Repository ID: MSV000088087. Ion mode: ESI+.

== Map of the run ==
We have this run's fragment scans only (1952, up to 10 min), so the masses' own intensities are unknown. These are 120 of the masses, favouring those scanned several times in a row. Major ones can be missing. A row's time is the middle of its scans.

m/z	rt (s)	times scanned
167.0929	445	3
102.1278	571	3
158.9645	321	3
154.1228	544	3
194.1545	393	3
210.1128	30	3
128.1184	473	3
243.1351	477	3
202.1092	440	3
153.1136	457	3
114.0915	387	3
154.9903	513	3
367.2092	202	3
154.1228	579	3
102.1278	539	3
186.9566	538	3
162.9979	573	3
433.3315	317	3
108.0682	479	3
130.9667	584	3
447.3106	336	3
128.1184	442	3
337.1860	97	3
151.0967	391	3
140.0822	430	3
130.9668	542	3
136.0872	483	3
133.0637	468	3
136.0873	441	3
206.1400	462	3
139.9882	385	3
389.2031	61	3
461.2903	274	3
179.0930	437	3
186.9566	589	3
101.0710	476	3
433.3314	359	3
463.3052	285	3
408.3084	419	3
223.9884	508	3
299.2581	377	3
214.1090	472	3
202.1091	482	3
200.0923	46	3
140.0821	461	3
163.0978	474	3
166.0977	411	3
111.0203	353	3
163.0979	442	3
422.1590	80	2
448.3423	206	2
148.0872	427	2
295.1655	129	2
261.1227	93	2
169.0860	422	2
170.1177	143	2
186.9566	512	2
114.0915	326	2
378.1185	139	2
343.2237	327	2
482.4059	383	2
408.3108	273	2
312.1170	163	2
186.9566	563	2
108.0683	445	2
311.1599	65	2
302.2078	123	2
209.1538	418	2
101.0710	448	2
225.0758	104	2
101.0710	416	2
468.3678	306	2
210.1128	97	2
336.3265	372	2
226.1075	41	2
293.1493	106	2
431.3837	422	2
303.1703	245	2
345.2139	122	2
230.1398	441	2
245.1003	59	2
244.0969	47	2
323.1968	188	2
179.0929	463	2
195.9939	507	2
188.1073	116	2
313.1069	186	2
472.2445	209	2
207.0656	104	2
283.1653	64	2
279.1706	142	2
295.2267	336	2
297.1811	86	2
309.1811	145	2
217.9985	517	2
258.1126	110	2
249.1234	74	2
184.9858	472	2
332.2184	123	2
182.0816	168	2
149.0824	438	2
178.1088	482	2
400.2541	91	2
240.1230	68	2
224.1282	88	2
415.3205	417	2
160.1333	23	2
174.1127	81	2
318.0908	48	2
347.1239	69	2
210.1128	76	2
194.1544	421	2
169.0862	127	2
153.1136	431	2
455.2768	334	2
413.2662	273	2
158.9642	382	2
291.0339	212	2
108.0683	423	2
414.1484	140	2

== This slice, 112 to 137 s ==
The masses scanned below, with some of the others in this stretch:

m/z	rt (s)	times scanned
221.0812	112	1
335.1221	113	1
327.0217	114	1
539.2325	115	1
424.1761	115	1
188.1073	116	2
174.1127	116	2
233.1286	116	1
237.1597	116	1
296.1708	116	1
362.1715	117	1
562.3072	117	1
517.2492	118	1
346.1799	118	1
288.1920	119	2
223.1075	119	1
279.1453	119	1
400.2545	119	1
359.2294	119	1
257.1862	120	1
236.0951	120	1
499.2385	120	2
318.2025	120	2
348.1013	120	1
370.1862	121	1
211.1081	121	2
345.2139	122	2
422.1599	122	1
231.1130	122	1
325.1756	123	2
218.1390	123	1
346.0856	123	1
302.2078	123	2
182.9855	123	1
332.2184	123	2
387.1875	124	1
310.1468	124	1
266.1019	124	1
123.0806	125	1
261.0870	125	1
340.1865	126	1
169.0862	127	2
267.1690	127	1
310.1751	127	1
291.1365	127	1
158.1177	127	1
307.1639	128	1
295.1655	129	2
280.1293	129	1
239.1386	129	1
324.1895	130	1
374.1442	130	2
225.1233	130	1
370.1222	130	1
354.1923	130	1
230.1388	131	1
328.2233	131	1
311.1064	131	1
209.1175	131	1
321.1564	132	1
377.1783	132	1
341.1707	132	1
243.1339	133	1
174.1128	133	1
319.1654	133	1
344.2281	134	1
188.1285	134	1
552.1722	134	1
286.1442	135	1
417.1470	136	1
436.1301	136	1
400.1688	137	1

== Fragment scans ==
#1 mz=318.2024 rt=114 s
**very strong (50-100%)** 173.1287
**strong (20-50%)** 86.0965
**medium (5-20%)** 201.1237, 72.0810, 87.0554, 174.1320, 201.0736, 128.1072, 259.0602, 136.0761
C14H28N3O5+; most likely C14H27N3O5 as [M+H]+. No structure assigned. Estimated probability 0.97. Class: Carboxylic acids and derivatives.
Peaks: 72.0810: C4H10N+; 86.0965: C5H12N+; 87.0554: C3H7N2O+; 128.1072: C7H14NO+; 136.0761: C8H10NO+; 173.1287: C8H17N2O2+; 201.1237: C9H17N2O3+
Structure candidates for C14H27N3O5 [M+H]+, most likely first: 35% Ser-Ile-Val, CCC(C)C(NC(=O)C(N)CO)C(=O)NC(C(=O)O)C(C)C; 11% Ser-Leu-Val, CC(C)CC(NC(=O)C(N)CO)C(=O)NC(C(=O)O)C(C)C; 54% none of these

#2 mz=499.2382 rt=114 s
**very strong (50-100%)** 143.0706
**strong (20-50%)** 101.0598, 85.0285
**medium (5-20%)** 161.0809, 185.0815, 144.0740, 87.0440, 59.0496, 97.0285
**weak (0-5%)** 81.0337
Ion formula C21H39O13+; adduct and structure open. Estimated probability 0.94.
Peaks: 59.0496: C3H7O+; 85.0285: C4H5O2+; 87.0440: C4H7O2+; 97.0285: C5H5O2+; 101.0598: C5H9O2+; 143.0706: C7H11O3+; 161.0809: C7H13O4+; 185.0815: C9H13O4+

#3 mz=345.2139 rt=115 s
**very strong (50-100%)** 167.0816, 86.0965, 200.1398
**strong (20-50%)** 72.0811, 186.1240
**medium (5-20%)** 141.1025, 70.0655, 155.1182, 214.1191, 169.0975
C15H29N4O5+; most likely C15H28N4O5 as [M+H]+. No structure assigned. Estimated probability 0.92.
Peaks: 70.0655: C4H8N+; 72.0811: C4H10N+; 86.0965: C5H12N+; 141.1025: C7H13N2O+; 155.1182: C8H15N2O+; 167.0816: C8H11N2O2+; 169.0975: C8H13N2O2+; 186.1240: C8H16N3O2+; 200.1398: C9H18N3O2+; 214.1191: C9H16N3O3+

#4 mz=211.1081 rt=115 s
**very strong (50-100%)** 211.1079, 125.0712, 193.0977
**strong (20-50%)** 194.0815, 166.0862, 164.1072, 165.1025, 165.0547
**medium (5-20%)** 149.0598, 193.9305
Ion formula C10H15N2O3+; adduct and structure open. Estimated probability 0.99.
Peaks: 125.0712: C6H9N2O+; 149.0598: C9H9O2+; 165.0547: C9H9O3+; 165.1025: C9H13N2O+; 166.0862: C9H12NO2+; 193.0977: C10H13N2O2+; 194.0815: C10H12NO3+; 211.1079: C10H15N2O3+ precursor

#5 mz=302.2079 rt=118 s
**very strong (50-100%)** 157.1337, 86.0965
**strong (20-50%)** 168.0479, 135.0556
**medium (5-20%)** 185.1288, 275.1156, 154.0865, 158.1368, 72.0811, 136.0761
C14H28N3O4+; most likely C14H27N3O4 as [M+H]+. No structure assigned. Estimated probability 0.93.
Peaks: 72.0811: C4H10N+; 86.0965: C5H12N+; 135.0556: C7H7N2O+; 136.0761: C8H10NO+; 154.0865: C8H12NO2+; 157.1337: C8H17N2O+; 185.1288: C9H17N2O2+
Structure candidates for C14H27N3O4 [M+H]+, most likely first: 10% Ala-Ile-Val, CCC(C)C(NC(=O)C(C)N)C(=O)NC(C(=O)O)C(C)C; 5% Ala-Leu-Val, CC(C)CC(NC(=O)C(C)N)C(=O)NC(C(=O)O)C(C)C; 85% none of these

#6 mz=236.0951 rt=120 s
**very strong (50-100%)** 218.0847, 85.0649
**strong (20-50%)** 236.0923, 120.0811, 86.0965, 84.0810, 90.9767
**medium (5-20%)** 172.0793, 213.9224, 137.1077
C9H18NO4S+; most likely C9H17NO4S as [M+H]+. No structure assigned. Estimated probability 0.93.
Peaks: 84.0810: C5H10N+; 85.0649: C5H9O+; 86.0965: C5H12N+; 120.0811: C8H10N+; 172.0793: C8H14NOS+; 218.0847: C9H16NO3S+

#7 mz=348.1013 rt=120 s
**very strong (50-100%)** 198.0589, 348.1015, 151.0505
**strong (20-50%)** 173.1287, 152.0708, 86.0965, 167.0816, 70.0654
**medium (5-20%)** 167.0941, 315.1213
C16H18N3O4S+; most likely C16H17N3O4S as [M+H]+. No structure assigned. Estimated probability 0.95.
Peaks: 70.0654: C4H8N+; 86.0965: C5H12N+; 151.0505: C7H7N2O2+; 152.0708: C8H10NO2+; 167.0816: C8H11N2O2+; 167.0941: C9H13NO2+•; 198.0589: C9H12NO2S+; 315.1213: C16H17N3O4+•; 348.1015: C16H18N3O4S+ precursor

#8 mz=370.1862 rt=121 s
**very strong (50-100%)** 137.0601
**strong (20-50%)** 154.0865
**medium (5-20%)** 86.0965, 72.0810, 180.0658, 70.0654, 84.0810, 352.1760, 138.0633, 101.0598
C18H28NO7+; most likely C18H27NO7 as [M+H]+. No structure assigned. Estimated probability 0.94.
Peaks: 70.0654: C4H8N+; 72.0810: C4H10N+; 84.0810: C5H10N+; 86.0965: C5H12N+; 101.0598: C5H9O2+; 137.0601: C8H9O2+; 154.0865: C8H12NO2+; 180.0658: C9H10NO3+; 352.1760: C18H26NO6+

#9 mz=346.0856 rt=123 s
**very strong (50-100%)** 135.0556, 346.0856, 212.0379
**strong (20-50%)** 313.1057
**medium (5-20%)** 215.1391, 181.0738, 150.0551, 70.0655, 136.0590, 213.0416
C16H16N3O4S+; most likely C16H15N3O4S as [M+H]+. No structure assigned. Estimated probability 0.97.
Peaks: 70.0655: C4H8N+; 135.0556: C7H7N2O+; 150.0551: C8H8NO2+; 212.0379: C9H10NO3S+; 313.1057: C16H15N3O4+•; 346.0856: C16H16N3O4S+ precursor
Structure candidates for C16H15N3O4S [M+H]+, most likely first: 19% COc1c(C(=O)O)cnc(CSc2nc3ccc(O)cc3[nH]2)c1C (in silico); 81% none of these

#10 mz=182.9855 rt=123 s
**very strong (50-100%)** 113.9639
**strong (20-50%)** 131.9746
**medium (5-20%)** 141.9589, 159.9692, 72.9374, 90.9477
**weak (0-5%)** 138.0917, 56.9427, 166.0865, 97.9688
Reads as inorganic or metal-containing ion. Estimated probability 0.80.

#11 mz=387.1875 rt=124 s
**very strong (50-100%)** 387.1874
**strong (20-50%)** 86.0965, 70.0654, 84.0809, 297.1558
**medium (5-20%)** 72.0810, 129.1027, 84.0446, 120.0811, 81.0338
Ion formula probably C16H27N4O7+. This scan alone may not settle the call. Estimated probability 0.79.
Peaks: 70.0654: C4H8N+; 72.0810: C4H10N+; 81.0338: C5H5O+; 84.0446: C4H6NO+; 84.0809: C5H10N+; 86.0965: C5H12N+; 120.0811: C8H10N+; 129.1027: C6H13N2O+; 297.1558: C13H21N4O4+; 387.1874: C16H27N4O7+ precursor

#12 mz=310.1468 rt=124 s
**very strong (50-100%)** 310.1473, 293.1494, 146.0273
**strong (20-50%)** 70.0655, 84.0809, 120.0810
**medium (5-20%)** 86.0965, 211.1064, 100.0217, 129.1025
Fragments with one fitting formula: 120.0810 C8H10N+, 86.0965 C5H12N+, 84.0809 C5H10N+, 70.0655 C4H8N+.

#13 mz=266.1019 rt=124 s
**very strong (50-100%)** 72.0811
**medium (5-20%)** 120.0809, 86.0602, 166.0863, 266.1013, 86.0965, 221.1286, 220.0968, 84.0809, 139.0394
Ion formula probably C13H16NO5+. Estimated probability 0.57.
Peaks: 72.0811: C4H10N+; 84.0809: C5H10N+; 86.0602: C4H8NO+; 86.0965: C5H12N+; 120.0809: C8H10N+; 139.0394: C7H7O3+; 166.0863: C9H12NO2+; 220.0968: C12H14NO3+; 266.1013: C13H16NO5+ precursor

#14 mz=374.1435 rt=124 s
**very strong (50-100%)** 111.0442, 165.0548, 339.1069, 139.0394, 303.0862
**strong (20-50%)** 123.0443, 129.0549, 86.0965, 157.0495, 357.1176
Ion formula C16H24NO9+; adduct and structure open. Estimated probability 1.00.
Peaks: 111.0442: C6H7O2+; 123.0443: C7H7O2+; 129.0549: C6H9O3+; 139.0394: C7H7O3+; 157.0495: C7H9O4+; 165.0548: C9H9O3+; 303.0862: C16H15O6+; 339.1069: C16H19O8+; 357.1176: C16H21O9+

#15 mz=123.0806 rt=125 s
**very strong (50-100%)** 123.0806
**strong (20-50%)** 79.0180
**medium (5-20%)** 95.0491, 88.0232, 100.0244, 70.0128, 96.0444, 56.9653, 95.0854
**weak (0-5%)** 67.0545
C8H11O+; most likely C8H10O as [M+H]+. No structure assigned. Estimated probability 0.95.
Peaks: 67.0545: C5H7+; 79.0180: C5H3O+; 95.0491: C6H7O+; 95.0854: C7H11+; 123.0806: C8H11O+ precursor

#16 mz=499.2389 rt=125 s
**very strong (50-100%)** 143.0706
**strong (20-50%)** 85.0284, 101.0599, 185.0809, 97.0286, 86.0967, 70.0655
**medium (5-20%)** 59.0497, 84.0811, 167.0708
Fragments with one fitting formula: 167.0708 C9H11O3+, 143.0706 C7H11O3+, 101.0599 C5H9O2+, 97.0286 C5H5O2+, 86.0967 C5H12N+, 85.0284 C4H5O2+, 84.0811 C5H10N+, 70.0655 C4H8N+, 59.0497 C3H7O+.

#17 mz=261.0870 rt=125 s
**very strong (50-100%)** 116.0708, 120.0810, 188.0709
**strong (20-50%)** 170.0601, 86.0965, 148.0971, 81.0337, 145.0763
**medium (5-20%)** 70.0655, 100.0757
Ion formula C13H13N2O4+; adduct and structure open. Estimated probability 0.92.
Peaks: 70.0655: C4H8N+; 81.0337: C5H5O+; 120.0810: C8H10N+; 145.0763: C9H9N2+; 170.0601: C11H8NO+; 188.0709: C11H10NO2+

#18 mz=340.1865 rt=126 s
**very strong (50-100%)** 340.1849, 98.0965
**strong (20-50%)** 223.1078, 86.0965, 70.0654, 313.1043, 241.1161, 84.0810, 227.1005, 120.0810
Fragments with one fitting formula: 120.0810 C8H10N+, 98.0965 C6H12N+, 86.0965 C5H12N+, 84.0810 C5H10N+, 70.0654 C4H8N+. Tentative formulas, best first: C16H26N3O5+ 0.21.

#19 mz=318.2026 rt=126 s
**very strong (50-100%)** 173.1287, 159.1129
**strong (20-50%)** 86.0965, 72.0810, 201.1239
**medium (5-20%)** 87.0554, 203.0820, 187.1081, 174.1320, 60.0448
C14H28N3O5+; most likely C14H27N3O5 as [M+H]+. No structure assigned. Estimated probability 0.97.
Peaks: 60.0448: C2H6NO+; 72.0810: C4H10N+; 86.0965: C5H12N+; 87.0554: C3H7N2O+; 159.1129: C7H15N2O2+; 173.1287: C8H17N2O2+; 187.1081: C8H15N2O3+; 201.1239: C9H17N2O3+
Structure candidates for C14H27N3O5 [M+H]+, most likely first: 20% Ser-Val-Ile, CCC(C)C(NC(=O)C(NC(=O)C(N)CO)C(C)C)C(=O)O; 15% Ser-Val-Leu, CC(C)CC(NC(=O)C(NC(=O)C(N)CO)C(C)C)C(=O)O; 7% Ser-Leu-Val, CC(C)CC(NC(=O)C(N)CO)C(=O)NC(C(=O)O)C(C)C; 58% none of these

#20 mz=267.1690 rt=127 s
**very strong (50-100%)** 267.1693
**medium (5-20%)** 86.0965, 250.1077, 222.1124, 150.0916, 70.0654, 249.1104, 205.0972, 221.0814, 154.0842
Ion formula probably C12H24N2NaO3+. This scan alone may not settle the call.

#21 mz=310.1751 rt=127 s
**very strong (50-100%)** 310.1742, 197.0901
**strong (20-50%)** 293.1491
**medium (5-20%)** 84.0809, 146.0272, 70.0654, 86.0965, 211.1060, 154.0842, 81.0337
C13H25N3NaO4+; most likely C13H25N3O4 as [M+Na]+. No structure assigned. Estimated probability 0.81.
Peaks: 70.0654: C4H8N+; 81.0337: C5H5O+; 84.0809: C5H10N+; 86.0965: C5H12N+; 154.0842: C6H13NNaO2+; 197.0901: C7H14N2NaO3+; 211.1060: C8H16N2NaO3+; 310.1742: C13H25N3NaO4+ precursor

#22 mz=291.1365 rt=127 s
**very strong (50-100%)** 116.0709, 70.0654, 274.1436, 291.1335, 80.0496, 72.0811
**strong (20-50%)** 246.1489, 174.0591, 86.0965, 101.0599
C15H19N2O4+; most likely C15H18N2O4 as [M+H]+. No structure assigned. Estimated probability 0.71.
Peaks: 70.0654: C4H8N+; 72.0811: C4H10N+; 80.0496: C5H6N+; 86.0965: C5H12N+; 101.0599: C5H9O2+; 116.0709: C5H10NO2+; 291.1335: C15H19N2O4+ precursor

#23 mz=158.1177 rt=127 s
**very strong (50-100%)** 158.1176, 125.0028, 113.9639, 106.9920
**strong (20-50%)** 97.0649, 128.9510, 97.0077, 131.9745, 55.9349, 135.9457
C8H16NO2+; most likely C8H15NO2 as [M+H]+. No structure assigned. Some main peaks are unassigned, so the spectrum may be mixed.

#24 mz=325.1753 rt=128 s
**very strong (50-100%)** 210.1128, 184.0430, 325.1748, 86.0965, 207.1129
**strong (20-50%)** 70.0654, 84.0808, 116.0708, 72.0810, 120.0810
Ion formula probably C16H25N2O5+. Estimated probability 0.59.
Peaks: 70.0654: C4H8N+; 72.0810: C4H10N+; 84.0808: C5H10N+; 86.0965: C5H12N+; 116.0708: C5H10NO2+; 120.0810: C8H10N+; 207.1129: C11H15N2O2+; 210.1128: C11H16NO3+; 325.1748: C16H25N2O5+ precursor

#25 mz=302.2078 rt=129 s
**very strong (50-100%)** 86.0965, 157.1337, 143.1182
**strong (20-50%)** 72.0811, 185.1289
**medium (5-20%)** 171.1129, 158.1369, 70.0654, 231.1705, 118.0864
C14H28N3O4+; most likely C14H27N3O4 as [M+H]+. No structure assigned. Estimated probability 1.00.
Peaks: 70.0654: C4H8N+; 72.0811: C4H10N+; 86.0965: C5H12N+; 118.0864: C5H12NO2+; 143.1182: C7H15N2O+; 157.1337: C8H17N2O+; 171.1129: C8H15N2O2+; 185.1289: C9H17N2O2+; 231.1705: C11H23N2O3+

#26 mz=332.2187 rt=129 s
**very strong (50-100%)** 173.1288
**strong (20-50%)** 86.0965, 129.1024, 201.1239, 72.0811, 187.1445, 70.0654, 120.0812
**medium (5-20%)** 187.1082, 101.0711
C15H30N3O5+; most likely C15H29N3O5 as [M+H]+. No structure assigned. Estimated probability 0.96.
Peaks: 70.0654: C4H8N+; 72.0811: C4H10N+; 86.0965: C5H12N+; 101.0711: C4H9N2O+; 120.0812: C8H10N+; 129.1024: C6H13N2O+; 173.1288: C8H17N2O2+; 187.1082: C8H15N2O3+; 187.1445: C9H19N2O2+; 201.1239: C9H17N2O3+
Structure candidates for C15H29N3O5 [M+H]+, most likely first: 22% Thr-Val-Ile, CCC(C)C(NC(=O)C(NC(=O)C(N)C(C)O)C(C)C)C(=O)O; 12% Thr-Val-Leu, CC(C)CC(NC(=O)C(NC(=O)C(N)C(C)O)C(C)C)C(=O)O; 66% none of these

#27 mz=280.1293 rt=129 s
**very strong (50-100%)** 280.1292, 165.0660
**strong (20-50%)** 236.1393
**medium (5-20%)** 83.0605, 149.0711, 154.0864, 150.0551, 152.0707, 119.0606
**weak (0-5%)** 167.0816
Ion formula probably C13H18N3O4+. This ion alone may not settle the call. Estimated probability 0.81.
Peaks: 83.0605: C4H7N2+; 119.0606: C7H7N2+; 149.0711: C8H9N2O+; 150.0551: C8H8NO2+; 152.0707: C8H10NO2+; 154.0864: C8H12NO2+; 165.0660: C8H9N2O2+; 167.0816: C8H11N2O2+; 236.1393: C12H18N3O2+; 280.1292: C13H18N3O4+ precursor

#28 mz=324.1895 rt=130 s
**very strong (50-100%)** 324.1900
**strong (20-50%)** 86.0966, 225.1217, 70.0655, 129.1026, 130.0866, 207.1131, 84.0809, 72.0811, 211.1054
C14H27N3NaO4+; most likely C14H27N3O4 as [M+Na]+. No structure assigned. This scan alone may not settle the call. Estimated probability 0.81.
Peaks: 70.0655: C4H8N+; 72.0811: C4H10N+; 84.0809: C5H10N+; 86.0966: C5H12N+; 129.1026: C6H13N2O+; 130.0866: C6H12NO2+; 207.1131: C11H15N2O2+; 211.1054: C8H16N2NaO3+; 225.1217: C9H18N2NaO3+; 324.1900: C14H27N3NaO4+ precursor

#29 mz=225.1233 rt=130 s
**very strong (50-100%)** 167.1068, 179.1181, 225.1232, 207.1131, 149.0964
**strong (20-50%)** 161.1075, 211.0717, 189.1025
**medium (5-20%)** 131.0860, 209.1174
Ion formula C11H17N2O3+; adduct and structure open. This scan alone may not settle the call. Estimated probability 0.97.
Peaks: 131.0860: C10H11+; 149.0964: C10H13O+; 161.1075: C10H13N2+; 167.1068: C10H15O2+; 179.1181: C10H15N2O+; 189.1025: C11H13N2O+; 207.1131: C11H15N2O2+; 225.1232: C11H17N2O3+ precursor

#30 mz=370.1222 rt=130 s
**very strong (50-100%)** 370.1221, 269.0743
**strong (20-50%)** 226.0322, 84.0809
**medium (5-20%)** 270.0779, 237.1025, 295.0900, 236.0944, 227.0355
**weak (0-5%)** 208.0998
C19H20N3O3S+; most likely C19H19N3O3S as [M+H]+. No structure assigned. Estimated probability 0.96.
Peaks: 84.0809: C5H10N+; 226.0322: C13H8NOS+; 236.0944: C15H12N2O+•; 237.1025: C15H13N2O+; 269.0743: C15H13N2OS+; 295.0900: C17H15N2OS+; 370.1221: C19H20N3O3S+ precursor
Structure candidates for C19H19N3O3S [M+H]+, most likely first: 20% O=C(O)CN1CCN(C2=Nc3ccc(O)cc3Sc3ccccc32)CC1 (in silico); 80% none of these

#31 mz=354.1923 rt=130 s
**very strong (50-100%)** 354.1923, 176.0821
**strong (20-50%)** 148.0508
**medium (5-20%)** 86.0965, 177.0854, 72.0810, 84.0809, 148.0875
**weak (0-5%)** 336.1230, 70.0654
C19H24N5O2+; most likely C19H23N5O2 as [M+H]+. No structure assigned. Estimated probability 0.92.
Peaks: 70.0654: C4H8N+; 72.0810: C4H10N+; 84.0809: C5H10N+; 86.0965: C5H12N+; 148.0508: C7H6N3O+; 148.0875: C8H10N3+; 176.0821: C9H10N3O+; 354.1923: C19H24N5O2+ precursor
Structure candidates for C19H23N5O2 [M+H]+, most likely first: 9% O=c1n(CCCN2CCN(c3cccc(O)c3)CC2)nc2ccccn12 (in silico); 4% O=c1n(CCCN2CCN(c3ccc(O)cc3)CC2)nc2ccccn12 (in silico); 3% O=c1n(CCCN2CCN(c3ccccc3O)CC2)nc2ccccn12 (in silico); 84% none of these

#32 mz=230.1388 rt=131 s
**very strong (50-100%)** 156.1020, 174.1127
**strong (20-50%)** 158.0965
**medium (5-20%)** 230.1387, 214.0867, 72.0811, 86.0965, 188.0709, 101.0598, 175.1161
C11H20NO4+; most likely C11H19NO4 as [M+H]+. No structure assigned. Estimated probability 0.86.
Peaks: 72.0811: C4H10N+; 86.0965: C5H12N+; 101.0598: C5H9O2+; 156.1020: C8H14NO2+; 158.0965: C11H12N+; 174.1127: C8H16NO3+; 230.1387: C11H20NO4+ precursor

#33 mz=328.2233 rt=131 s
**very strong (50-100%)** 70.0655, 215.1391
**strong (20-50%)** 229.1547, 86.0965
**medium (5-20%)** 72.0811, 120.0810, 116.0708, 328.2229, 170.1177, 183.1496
C16H30N3O4+; most likely C16H29N3O4 as [M+H]+. No structure assigned. Estimated probability 0.97.
Peaks: 70.0655: C4H8N+; 72.0811: C4H10N+; 86.0965: C5H12N+; 116.0708: C5H10NO2+; 120.0810: C8H10N+; 170.1177: C9H16NO2+; 183.1496: C10H19N2O+; 215.1391: C10H19N2O3+; 229.1547: C11H21N2O3+; 328.2229: C16H30N3O4+ precursor
Structure candidates for C16H29N3O4 [M+H]+, most likely first: 28% Ile-Pro-Val, CCC(C)C(N)C(=O)N1CCCC1C(=O)NC(C(=O)O)C(C)C; 10% Leu-Pro-Val, CC(C)CC(N)C(=O)N1CCCC1C(=O)NC(C(=O)O)C(C)C; 3% CCC(C)C(NC(=O)C1CCCN1C(=O)C(N)C(C)C)C(=O)O; 59% none of these

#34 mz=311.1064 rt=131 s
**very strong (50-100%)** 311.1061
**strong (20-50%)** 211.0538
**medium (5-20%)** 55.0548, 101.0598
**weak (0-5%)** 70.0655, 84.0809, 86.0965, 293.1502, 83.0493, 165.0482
Neutral losses: C6H10O4 to 165.0482. Tentative formulas, best first: C14H19N2O4S+ 0.87. If right, neutral C14H18N2O4S, [M+H]+. Assuming C14H19N2O4S+: fragments: 211.0538 C9H11N2O2S+, 165.0482 C8H9N2S+, 101.0598 C5H9O2+, 86.0965 C5H12N+, 84.0809 C5H10N+, 83.0493 C5H7O+, 70.0655 C4H8N+, 55.0548 C4H7+.

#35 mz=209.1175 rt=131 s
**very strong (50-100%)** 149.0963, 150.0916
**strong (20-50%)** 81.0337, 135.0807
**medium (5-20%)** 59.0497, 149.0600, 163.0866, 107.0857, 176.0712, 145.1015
C12H17O3+; most likely C12H16O3 as [M+H]+. No structure assigned. Estimated probability 0.81.
Peaks: 59.0497: C3H7O+; 81.0337: C5H5O+; 107.0857: C8H11+; 135.0807: C9H11O+; 145.1015: C11H13+; 149.0600: C9H9O2+; 149.0963: C10H13O+

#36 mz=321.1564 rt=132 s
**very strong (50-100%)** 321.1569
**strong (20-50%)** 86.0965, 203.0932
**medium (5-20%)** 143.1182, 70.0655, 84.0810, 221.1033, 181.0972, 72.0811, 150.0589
Tentative formulas, best first: C15H21N4O4+ 0.59. If right, neutral C15H20N4O4, [M+H]+. Assuming C15H21N4O4+: assigned product ions: 221.1033 C10H13N4O2+, 203.0932 C10H11N4O+, 181.0972 C9H13N2O2+, 143.1182 C7H15N2O+, 86.0965 C5H12N+, 84.0810 C5H10N+, 72.0811 C4H10N+, 70.0655 C4H8N+.

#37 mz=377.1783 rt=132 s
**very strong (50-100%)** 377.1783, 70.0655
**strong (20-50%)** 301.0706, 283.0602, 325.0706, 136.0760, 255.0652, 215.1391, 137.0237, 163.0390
Fragments with one fitting formula: 136.0760 C8H10NO+, 70.0655 C4H8N+.

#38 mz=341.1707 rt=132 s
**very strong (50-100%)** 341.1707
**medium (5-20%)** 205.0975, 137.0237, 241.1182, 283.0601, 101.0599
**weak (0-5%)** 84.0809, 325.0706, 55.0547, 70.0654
C16H25N2O6+; most likely C16H24N2O6 as [M+H]+. No structure assigned. Estimated probability 0.75.
Peaks: 55.0547: C4H7+; 70.0654: C4H8N+; 84.0809: C5H10N+; 101.0599: C5H9O2+; 137.0237: C7H5O3+; 205.0975: C11H13N2O2+; 241.1182: C11H17N2O4+; 341.1707: C16H25N2O6+ precursor

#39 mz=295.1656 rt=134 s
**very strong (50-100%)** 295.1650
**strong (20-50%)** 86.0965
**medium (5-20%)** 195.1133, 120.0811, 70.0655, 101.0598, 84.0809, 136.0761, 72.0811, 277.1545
C15H23N2O4+; most likely C15H22N2O4 as [M+H]+. No structure assigned. Estimated probability 0.83.
Peaks: 70.0655: C4H8N+; 72.0811: C4H10N+; 84.0809: C5H10N+; 86.0965: C5H12N+; 101.0598: C5H9O2+; 120.0811: C8H10N+; 136.0761: C8H10NO+; 195.1133: C10H15N2O2+; 277.1545: C15H21N2O3+; 295.1650: C15H23N2O4+ precursor
Structure candidates for C15H22N2O4 [M+H]+, most likely first: 7% 2-(6-aminohexanoylamino)-3-(4-hydroxyphenyl)propanoic acid, NCCCCCC(=O)NC(Cc1ccc(O)cc1)C(=O)O; 5% H-Leu-Tyr-OH, CC(C)CC(N)C(=O)NC(Cc1ccc(O)cc1)C(=O)O; 4% NCCCCC(NC(Cc1ccccc1)C(=O)O)C(=O)O; 84% none of these

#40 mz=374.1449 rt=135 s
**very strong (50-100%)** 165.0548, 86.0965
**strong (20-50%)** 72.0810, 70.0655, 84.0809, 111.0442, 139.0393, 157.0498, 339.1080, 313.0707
Ion formula C16H24NO9+; adduct and structure open. Estimated probability 1.00. Class: Organooxygen compounds.
Peaks: 111.0442: C6H7O2+; 139.0393: C7H7O3+; 157.0498: C7H9O4+; 165.0548: C9H9O3+; 339.1080: C16H19O8+

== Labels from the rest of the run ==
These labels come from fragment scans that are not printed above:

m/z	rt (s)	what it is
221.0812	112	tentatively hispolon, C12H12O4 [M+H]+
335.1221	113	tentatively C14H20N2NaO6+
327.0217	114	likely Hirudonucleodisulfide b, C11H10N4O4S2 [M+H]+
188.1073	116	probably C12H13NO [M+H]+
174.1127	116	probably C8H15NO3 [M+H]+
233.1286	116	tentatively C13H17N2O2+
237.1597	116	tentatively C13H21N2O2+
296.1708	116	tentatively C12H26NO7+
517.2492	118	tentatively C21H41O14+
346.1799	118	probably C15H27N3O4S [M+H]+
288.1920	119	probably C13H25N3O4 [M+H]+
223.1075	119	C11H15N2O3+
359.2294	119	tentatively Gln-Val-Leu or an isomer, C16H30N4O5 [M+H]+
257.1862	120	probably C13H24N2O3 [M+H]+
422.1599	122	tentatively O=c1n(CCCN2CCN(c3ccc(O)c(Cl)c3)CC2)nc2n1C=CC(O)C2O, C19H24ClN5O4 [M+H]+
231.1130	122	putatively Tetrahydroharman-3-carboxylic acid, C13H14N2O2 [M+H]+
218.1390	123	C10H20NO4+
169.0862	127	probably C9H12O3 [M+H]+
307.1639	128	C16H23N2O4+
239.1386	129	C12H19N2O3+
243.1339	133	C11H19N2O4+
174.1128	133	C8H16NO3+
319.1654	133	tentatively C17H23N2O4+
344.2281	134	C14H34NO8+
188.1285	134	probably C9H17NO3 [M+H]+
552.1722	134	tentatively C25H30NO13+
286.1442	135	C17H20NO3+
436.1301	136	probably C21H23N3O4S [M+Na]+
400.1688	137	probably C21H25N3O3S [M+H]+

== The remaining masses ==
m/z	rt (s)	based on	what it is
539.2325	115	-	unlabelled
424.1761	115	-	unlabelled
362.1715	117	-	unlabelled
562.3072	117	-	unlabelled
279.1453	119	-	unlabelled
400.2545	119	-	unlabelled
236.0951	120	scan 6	probably C9H17NO4S [M+H]+
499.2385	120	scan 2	C21H39O13+
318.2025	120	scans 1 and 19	probably C14H27N3O5 [M+H]+
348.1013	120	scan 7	probably C16H17N3O4S [M+H]+
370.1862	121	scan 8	probably C18H27NO7 [M+H]+
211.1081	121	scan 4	C10H15N2O3+
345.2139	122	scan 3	probably C15H28N4O5 [M+H]+
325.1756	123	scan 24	tentatively C16H25N2O5+
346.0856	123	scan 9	probably C16H15N3O4S [M+H]+
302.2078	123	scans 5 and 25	probably C14H27N3O4 [M+H]+
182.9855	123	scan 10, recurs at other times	probably an inorganic or metal-containing ion (perhaps background, or a peak's tail)
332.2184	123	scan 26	probably C15H29N3O5 [M+H]+
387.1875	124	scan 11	tentatively C16H27N4O7+
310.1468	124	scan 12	unlabelled
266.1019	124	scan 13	tentatively C13H16NO5+
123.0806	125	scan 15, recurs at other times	probably C8H10O [M+H]+ (perhaps background, or a peak's tail)
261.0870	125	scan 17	C13H13N2O4+
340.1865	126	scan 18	unlabelled
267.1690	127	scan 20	tentatively C12H24N2NaO3+
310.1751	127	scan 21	probably C13H25N3O4 [M+Na]+
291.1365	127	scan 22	probably C15H18N2O4 [M+H]+
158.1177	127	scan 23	probably C8H15NO2 [M+H]+ (the spectrum may be mixed)
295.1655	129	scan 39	probably C15H22N2O4 [M+H]+
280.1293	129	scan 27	tentatively C13H18N3O4+
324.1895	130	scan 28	probably C14H27N3O4 [M+Na]+
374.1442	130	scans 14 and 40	C16H24NO9+
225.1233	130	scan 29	probably C11H17N2O3+
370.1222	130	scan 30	probably C19H19N3O3S [M+H]+
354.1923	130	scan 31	probably C19H23N5O2 [M+H]+
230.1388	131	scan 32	probably C11H19NO4 [M+H]+
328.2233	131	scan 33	probably C16H29N3O4 [M+H]+
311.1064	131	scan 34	unlabelled
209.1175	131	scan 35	probably C12H16O3 [M+H]+
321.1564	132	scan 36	unlabelled
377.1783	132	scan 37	unlabelled
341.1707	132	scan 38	probably C16H24N2O6 [M+H]+
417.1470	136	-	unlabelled